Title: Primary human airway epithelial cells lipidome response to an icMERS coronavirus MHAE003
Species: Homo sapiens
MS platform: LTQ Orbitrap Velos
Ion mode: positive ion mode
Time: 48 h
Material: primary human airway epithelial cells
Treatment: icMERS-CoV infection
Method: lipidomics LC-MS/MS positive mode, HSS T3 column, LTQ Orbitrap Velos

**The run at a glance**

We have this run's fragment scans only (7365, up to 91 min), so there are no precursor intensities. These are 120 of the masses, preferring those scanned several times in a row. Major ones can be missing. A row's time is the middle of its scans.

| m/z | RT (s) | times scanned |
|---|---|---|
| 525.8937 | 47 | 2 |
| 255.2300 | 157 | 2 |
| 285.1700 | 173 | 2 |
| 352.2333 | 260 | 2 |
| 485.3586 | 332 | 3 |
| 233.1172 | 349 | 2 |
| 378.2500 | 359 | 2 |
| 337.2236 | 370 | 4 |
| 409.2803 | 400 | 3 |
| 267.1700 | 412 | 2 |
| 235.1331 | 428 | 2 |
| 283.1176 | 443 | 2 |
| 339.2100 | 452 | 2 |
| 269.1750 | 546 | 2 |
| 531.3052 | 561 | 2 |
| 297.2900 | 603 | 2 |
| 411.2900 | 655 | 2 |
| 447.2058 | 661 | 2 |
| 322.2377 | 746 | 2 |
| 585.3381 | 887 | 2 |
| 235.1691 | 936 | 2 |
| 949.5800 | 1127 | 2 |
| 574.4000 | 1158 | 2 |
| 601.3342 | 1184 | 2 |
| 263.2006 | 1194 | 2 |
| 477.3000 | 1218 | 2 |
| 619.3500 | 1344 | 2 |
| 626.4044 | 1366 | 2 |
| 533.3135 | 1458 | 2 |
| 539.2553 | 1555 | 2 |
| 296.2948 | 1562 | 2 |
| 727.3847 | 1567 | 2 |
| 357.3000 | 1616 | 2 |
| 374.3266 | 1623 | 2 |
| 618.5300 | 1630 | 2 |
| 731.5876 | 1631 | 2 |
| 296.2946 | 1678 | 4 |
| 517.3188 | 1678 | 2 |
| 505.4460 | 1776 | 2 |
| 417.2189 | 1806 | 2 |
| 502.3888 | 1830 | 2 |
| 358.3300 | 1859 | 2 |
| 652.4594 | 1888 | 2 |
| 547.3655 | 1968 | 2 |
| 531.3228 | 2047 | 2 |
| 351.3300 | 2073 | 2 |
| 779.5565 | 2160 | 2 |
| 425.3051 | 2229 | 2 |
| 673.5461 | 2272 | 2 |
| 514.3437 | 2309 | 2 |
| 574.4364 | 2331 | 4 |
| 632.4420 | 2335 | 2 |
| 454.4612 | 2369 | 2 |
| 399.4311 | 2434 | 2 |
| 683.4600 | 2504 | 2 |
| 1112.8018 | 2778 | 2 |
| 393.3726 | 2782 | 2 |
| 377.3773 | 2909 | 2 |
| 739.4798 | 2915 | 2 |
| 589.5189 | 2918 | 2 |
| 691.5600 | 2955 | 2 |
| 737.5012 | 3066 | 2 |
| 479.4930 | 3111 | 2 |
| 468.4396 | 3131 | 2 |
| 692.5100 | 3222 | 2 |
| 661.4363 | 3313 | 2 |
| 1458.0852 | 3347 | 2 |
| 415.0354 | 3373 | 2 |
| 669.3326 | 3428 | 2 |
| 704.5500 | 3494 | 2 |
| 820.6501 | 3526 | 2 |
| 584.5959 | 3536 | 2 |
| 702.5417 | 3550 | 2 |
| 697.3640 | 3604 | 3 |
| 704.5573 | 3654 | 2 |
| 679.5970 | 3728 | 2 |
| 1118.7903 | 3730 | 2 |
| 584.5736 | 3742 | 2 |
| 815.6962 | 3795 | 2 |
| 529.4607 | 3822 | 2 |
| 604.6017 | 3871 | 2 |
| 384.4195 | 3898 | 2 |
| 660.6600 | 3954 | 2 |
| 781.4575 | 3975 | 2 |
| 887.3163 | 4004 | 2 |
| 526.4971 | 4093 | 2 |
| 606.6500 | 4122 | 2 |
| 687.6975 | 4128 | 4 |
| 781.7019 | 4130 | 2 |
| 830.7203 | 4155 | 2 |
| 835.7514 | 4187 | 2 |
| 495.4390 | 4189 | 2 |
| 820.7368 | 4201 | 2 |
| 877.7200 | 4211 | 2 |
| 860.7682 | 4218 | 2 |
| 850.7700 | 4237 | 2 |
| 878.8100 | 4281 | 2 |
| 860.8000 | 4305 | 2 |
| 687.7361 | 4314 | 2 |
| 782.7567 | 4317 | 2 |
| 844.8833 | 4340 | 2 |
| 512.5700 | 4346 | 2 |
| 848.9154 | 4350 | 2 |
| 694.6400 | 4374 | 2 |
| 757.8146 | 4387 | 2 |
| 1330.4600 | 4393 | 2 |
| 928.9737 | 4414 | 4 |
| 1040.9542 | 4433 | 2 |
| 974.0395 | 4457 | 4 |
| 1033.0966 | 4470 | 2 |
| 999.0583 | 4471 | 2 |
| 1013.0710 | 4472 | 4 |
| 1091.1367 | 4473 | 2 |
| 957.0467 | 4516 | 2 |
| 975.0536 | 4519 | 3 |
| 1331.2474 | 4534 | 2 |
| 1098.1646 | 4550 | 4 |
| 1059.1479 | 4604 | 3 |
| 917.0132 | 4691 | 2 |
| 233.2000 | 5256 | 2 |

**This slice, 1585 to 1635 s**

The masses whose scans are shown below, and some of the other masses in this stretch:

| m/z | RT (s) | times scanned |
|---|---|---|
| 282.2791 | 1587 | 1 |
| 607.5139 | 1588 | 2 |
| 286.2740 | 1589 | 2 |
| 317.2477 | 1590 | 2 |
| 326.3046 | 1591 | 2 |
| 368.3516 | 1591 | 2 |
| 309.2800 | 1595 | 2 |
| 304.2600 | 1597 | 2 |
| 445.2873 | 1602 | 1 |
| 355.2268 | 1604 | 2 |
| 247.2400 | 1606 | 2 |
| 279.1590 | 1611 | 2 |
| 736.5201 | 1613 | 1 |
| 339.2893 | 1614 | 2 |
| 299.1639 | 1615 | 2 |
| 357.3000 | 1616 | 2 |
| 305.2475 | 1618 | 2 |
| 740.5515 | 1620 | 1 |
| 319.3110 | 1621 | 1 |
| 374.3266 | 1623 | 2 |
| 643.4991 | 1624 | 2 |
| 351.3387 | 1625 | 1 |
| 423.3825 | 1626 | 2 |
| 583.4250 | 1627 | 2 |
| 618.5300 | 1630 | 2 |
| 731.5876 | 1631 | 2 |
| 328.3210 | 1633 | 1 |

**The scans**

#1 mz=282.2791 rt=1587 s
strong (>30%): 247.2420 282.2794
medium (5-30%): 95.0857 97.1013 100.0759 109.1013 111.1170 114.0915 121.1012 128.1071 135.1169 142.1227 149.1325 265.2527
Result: Losses: H3N (ammonia) to 265.2527. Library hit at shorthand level: FA 18:1 amide | C18H35NO | [M+H]+. Belongs to fatty acid amide.

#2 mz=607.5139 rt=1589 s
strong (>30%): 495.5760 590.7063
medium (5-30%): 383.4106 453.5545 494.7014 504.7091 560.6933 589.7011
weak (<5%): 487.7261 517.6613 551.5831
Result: Likely inorganic or metal-containing ion. This scan alone may not settle the call. Estimated probability 0.78.

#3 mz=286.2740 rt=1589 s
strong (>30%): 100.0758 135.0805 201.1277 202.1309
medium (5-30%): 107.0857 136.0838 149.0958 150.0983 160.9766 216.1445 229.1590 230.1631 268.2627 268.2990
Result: Neutral losses: H2O to 268.2627. The ion is C17H36NO2+. This scan alone may not settle the call.

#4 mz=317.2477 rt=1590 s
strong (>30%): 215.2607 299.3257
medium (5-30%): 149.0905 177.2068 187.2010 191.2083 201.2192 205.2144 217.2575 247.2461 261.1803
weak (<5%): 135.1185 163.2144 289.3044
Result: The ion is C21H33O2+. This scan alone may not settle the call. Much of the strong signal is not assigned to this ion.

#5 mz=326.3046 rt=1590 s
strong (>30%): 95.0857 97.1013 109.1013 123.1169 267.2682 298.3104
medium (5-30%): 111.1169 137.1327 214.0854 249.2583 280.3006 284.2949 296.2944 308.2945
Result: Fragment formulas: 267.2682 C18H35O+, 109.1013 C8H13+, 95.0857 C7H11+. C20H40NO2+; most likely C20H39NO2 as [M+H]+. No structure assigned. Estimated probability 0.96.
Ranked candidates for C20H39NO2 [M+H]+: 0.36 N-(2-oxoethyl)octadecanamide, CCCCCCCCCCCCCCCCCC(=O)NCC=O; 0.64 none of these

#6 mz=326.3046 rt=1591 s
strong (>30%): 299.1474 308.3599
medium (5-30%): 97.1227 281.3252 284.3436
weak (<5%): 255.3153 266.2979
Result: The ion is C20H40NO2+. Much of the strong signal is not assigned to this ion.

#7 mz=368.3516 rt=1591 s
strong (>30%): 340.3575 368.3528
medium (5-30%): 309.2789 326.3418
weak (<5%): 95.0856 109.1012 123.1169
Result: Neutral losses: CO to 340.3575, C2H2O to 326.3418. Fragment formulas: 340.3575 C22H46NO+, 326.3418 C21H44NO+, 309.2789 C20H37O2+. Tentative composition C23H46NO2+. Estimated probability 0.81.

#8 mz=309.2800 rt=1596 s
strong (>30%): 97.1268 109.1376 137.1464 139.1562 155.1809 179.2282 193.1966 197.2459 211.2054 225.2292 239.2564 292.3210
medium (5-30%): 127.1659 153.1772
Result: The ion is C20H37O2+. This scan alone may not settle the call. Much of the strong signal is not assigned to this ion.

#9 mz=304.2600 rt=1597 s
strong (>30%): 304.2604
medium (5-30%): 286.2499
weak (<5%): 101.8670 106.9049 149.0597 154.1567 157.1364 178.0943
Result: Neutral losses: H2O to 286.2499. The ion is C18H35NNaO+. This ion alone may not settle the call.

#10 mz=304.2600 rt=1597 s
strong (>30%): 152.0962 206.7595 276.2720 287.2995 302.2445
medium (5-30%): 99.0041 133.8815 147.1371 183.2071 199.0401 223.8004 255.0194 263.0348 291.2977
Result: The ion is C18H35NNaO+. This ion alone may not settle the call. Much of the strong signal is not assigned to this ion.

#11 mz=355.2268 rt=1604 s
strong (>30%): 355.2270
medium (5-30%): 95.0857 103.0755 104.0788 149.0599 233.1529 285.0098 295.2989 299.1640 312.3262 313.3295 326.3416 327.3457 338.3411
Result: Neutral losses: C4H8 to 299.1640. Assigned ions: 299.1640 C19H23O3+, 233.1529 C15H21O2+, 149.0599 C9H9O2+, 103.0755 C5H11O2+, 95.0857 C7H11+. C23H31O3+; most likely C23H30O3 as [M+H]+. No structure assigned.

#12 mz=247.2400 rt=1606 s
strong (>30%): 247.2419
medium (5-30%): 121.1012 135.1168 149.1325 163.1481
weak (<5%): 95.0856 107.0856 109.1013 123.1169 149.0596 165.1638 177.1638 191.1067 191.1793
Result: Assigned ions: 149.1325 C11H17+, 135.1168 C10H15+, 121.1012 C9H13+. The ion is C18H31+. Estimated probability 1.00.

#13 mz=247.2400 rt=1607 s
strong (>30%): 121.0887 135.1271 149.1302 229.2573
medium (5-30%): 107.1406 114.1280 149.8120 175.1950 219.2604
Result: The ion is C18H31+. This scan alone may not settle the call. Much of the strong signal is not assigned to this ion.

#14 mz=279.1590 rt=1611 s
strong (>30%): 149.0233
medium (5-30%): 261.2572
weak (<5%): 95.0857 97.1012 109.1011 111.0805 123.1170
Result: Assigned product ions: 149.0233 C8H5O3+, 95.0857 C7H11+. [M+H]+ of C16H22O4; a weak lead is Dibutyl phthalate, CCCCOC(=O)c1ccccc1C(=O)OCCCC or something close to it. Estimated probability 0.50. Class: Benzene and substituted derivatives.

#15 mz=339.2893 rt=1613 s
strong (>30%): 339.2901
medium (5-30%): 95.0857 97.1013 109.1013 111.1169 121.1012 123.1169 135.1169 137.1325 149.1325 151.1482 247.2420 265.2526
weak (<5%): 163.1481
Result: Assigned product ions: 265.2526 C18H33O+, 97.1013 C7H13+, 95.0857 C7H11+. The ion is C21H39O3+. Estimated probability 1.00.

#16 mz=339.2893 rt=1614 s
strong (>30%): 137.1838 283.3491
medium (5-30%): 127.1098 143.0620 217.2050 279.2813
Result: The ion is C21H39O3+. This scan alone may not settle the call. Much of the strong signal is not assigned to this ion.

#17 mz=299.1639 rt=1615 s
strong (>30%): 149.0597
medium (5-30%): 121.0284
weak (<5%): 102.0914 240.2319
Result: Peaks explained: 149.0597 C9H9O2+, 121.0284 C7H5O2+. C19H23O3+; most likely C19H22O3 as [M+H]+. No structure assigned. Estimated probability 0.72.

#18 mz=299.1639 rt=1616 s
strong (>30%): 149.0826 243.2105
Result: Tentative composition C19H23O3+. This scan alone may not settle the call. Much of the strong signal is not assigned to this ion.

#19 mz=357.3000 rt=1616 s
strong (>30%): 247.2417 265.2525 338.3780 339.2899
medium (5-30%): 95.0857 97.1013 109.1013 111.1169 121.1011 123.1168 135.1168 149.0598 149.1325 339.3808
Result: Neutral losses: H2O to 339.2899. Peaks explained: 339.2899 C21H39O3+, 265.2525 C18H33O+, 247.2417 C18H31+. The ion is C21H41O4+. Estimated probability 1.00. Class: Glycerolipids.

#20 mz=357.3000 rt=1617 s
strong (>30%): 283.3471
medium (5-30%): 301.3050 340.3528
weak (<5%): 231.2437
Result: The ion is C21H41O4+. This scan alone may not settle the call. Much of the strong signal is not assigned to this ion.

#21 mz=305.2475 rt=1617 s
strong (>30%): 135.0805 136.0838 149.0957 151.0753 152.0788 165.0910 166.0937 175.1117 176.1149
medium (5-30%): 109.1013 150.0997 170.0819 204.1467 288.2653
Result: Fragments: 151.0753 C9H11O2+, 135.0805 C9H11O+. The ion is C20H33O2+.

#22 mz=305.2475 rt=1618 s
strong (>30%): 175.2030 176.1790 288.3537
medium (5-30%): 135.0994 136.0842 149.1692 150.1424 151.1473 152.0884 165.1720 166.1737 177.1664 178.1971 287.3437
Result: The ion is C20H33O2+. This scan alone may not settle the call. Much of the strong signal is not assigned to this ion.

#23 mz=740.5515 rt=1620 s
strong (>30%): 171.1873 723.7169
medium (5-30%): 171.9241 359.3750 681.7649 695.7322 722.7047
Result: Tentative composition C38H78NO12+. This scan alone may not settle the call. Much of the strong signal is not assigned to this ion.

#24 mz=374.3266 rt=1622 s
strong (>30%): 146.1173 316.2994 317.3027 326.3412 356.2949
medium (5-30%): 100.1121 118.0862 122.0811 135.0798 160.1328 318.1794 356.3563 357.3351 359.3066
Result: Fragments: 160.1328 C8H18NO2+, 146.1173 C7H16NO2+, 135.0798 C9H11O+, 122.0811 C4H12NO3+, 118.0862 C5H12NO2+, 100.1121 C6H14N+. Tentative composition C21H44NO4+.

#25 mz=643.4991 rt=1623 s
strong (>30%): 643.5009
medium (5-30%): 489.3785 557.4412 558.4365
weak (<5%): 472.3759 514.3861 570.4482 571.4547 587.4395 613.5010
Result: Likely inorganic or metal-containing ion. This scan alone may not settle the call. Estimated probability 0.75.

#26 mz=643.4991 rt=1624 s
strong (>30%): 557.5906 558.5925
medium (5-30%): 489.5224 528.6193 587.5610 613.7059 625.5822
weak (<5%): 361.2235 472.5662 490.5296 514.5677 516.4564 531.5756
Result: Likely inorganic or metal-containing ion. This scan alone may not settle the call. Estimated probability 0.69.

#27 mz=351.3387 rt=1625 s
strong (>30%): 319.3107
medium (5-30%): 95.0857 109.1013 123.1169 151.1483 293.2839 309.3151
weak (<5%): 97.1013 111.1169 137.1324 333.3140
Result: Tentative composition C22H43N2O+. This ion alone may not settle the call. Estimated probability 0.62.

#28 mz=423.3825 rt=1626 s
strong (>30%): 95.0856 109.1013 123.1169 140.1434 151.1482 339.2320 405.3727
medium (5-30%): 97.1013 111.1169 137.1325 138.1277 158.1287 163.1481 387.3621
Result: Neutral losses: H2O to 405.3727, 2 H2O to 387.3621. Peaks explained: 405.3727 C27H49O2+, 151.1482 C11H19+, 123.1169 C9H15+, 109.1013 C8H13+. C27H51O3+; most likely C27H50O3 as [M+H]+. No structure assigned. Estimated probability 0.78.

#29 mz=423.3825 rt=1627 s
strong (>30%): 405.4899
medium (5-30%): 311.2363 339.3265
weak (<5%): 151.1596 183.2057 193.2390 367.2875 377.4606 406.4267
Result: The ion is C27H51O3+. This scan alone may not settle the call. Much of the strong signal is not assigned to this ion.

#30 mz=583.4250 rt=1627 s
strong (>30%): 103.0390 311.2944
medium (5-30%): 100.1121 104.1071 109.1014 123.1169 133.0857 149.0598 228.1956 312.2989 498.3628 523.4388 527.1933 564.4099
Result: Low-mass fragments fit 123.1169 C9H15+, 109.1014 C8H13+, 104.1071 C5H14NO+, 103.0390 C4H7O3+, 100.1121 C6H14N+.

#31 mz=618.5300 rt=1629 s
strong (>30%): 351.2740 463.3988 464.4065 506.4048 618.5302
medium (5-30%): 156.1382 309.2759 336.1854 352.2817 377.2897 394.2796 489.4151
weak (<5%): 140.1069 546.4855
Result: Likely inorganic or metal-containing ion. This scan alone may not settle the call. Estimated probability 0.78.

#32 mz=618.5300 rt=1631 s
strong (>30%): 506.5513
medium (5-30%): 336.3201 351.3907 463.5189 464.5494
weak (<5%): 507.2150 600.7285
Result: Likely inorganic or metal-containing ion. This scan alone may not settle the call. Estimated probability 0.78.

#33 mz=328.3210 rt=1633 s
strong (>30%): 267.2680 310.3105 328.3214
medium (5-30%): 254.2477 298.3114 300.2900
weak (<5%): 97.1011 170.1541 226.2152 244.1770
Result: Neutral losses: H2O to 310.3105. Assigned ions: 310.3105 C20H40NO+, 300.2900 C18H38NO2+, 267.2680 C18H35O+. [M+H]+ of C20H41NO2; a weak lead is NAE 18:0, CCCCCCCCCCCCCCCCCC(=O)NCCO or something close to it. Estimated probability 0.57.
Ranked candidates for C20H41NO2 [M+H]+: 0.35 NAE 18:0, CCCCCCCCCCCCCCCCCC(=O)NCCO; 0.07 N-(hydroxymethyl)-N-methyloctadecanamide, CCCCCCCCCCCCCCCCCC(=O)N(C)CO; 0.58 none of these

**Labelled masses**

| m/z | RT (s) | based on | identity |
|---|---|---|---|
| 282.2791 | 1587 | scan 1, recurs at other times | putatively FA 18:1 amide, C18H35NO [M+H]+, usually a lab contaminant (perhaps background, or a peak's tail) |
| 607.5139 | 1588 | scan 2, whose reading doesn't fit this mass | unknown |
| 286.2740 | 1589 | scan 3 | probably C17H36NO2+ |
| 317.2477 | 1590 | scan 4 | probably C21H33O2+ (the spectrum may be mixed) |
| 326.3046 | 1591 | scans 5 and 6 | probably C20H39NO2 [M+H]+ |
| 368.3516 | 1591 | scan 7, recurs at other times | tentatively C23H46NO2+ (perhaps background, or a peak's tail) |
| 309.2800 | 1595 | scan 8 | probably C20H37O2+ (the spectrum may be mixed) |
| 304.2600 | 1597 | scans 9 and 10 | probably C18H35NNaO+ |
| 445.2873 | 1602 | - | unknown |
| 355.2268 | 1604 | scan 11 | probably C23H30O3 [M+H]+ |
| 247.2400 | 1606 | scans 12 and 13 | C18H31+ |
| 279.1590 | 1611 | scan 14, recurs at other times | tentatively Dibutyl phthalate or an isomer, C16H22O4 [M+H]+, usually a lab contaminant (perhaps background, or a peak's tail) |
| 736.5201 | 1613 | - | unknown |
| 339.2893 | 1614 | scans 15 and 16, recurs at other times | C21H39O3+ (perhaps background, or a peak's tail) |
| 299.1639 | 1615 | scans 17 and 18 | probably C19H22O3 [M+H]+ |
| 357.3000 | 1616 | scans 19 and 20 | C21H41O4+ |
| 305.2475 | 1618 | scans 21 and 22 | probably C20H33O2+ |
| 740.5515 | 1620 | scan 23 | tentatively C38H78NO12+ (the spectrum may be mixed) |
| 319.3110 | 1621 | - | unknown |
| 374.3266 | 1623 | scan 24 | tentatively C21H44NO4+ |
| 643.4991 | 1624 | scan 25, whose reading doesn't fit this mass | unknown |
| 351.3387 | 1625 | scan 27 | tentatively C22H43N2O+ |
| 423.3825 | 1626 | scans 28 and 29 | probably C27H50O3 [M+H]+ |
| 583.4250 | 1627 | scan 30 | unknown |
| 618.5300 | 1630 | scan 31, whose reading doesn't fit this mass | unknown |
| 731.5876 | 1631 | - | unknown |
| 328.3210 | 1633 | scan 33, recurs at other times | tentatively NAE 18:0 or an isomer, C20H41NO2 [M+H]+ (perhaps background, or a peak's tail) |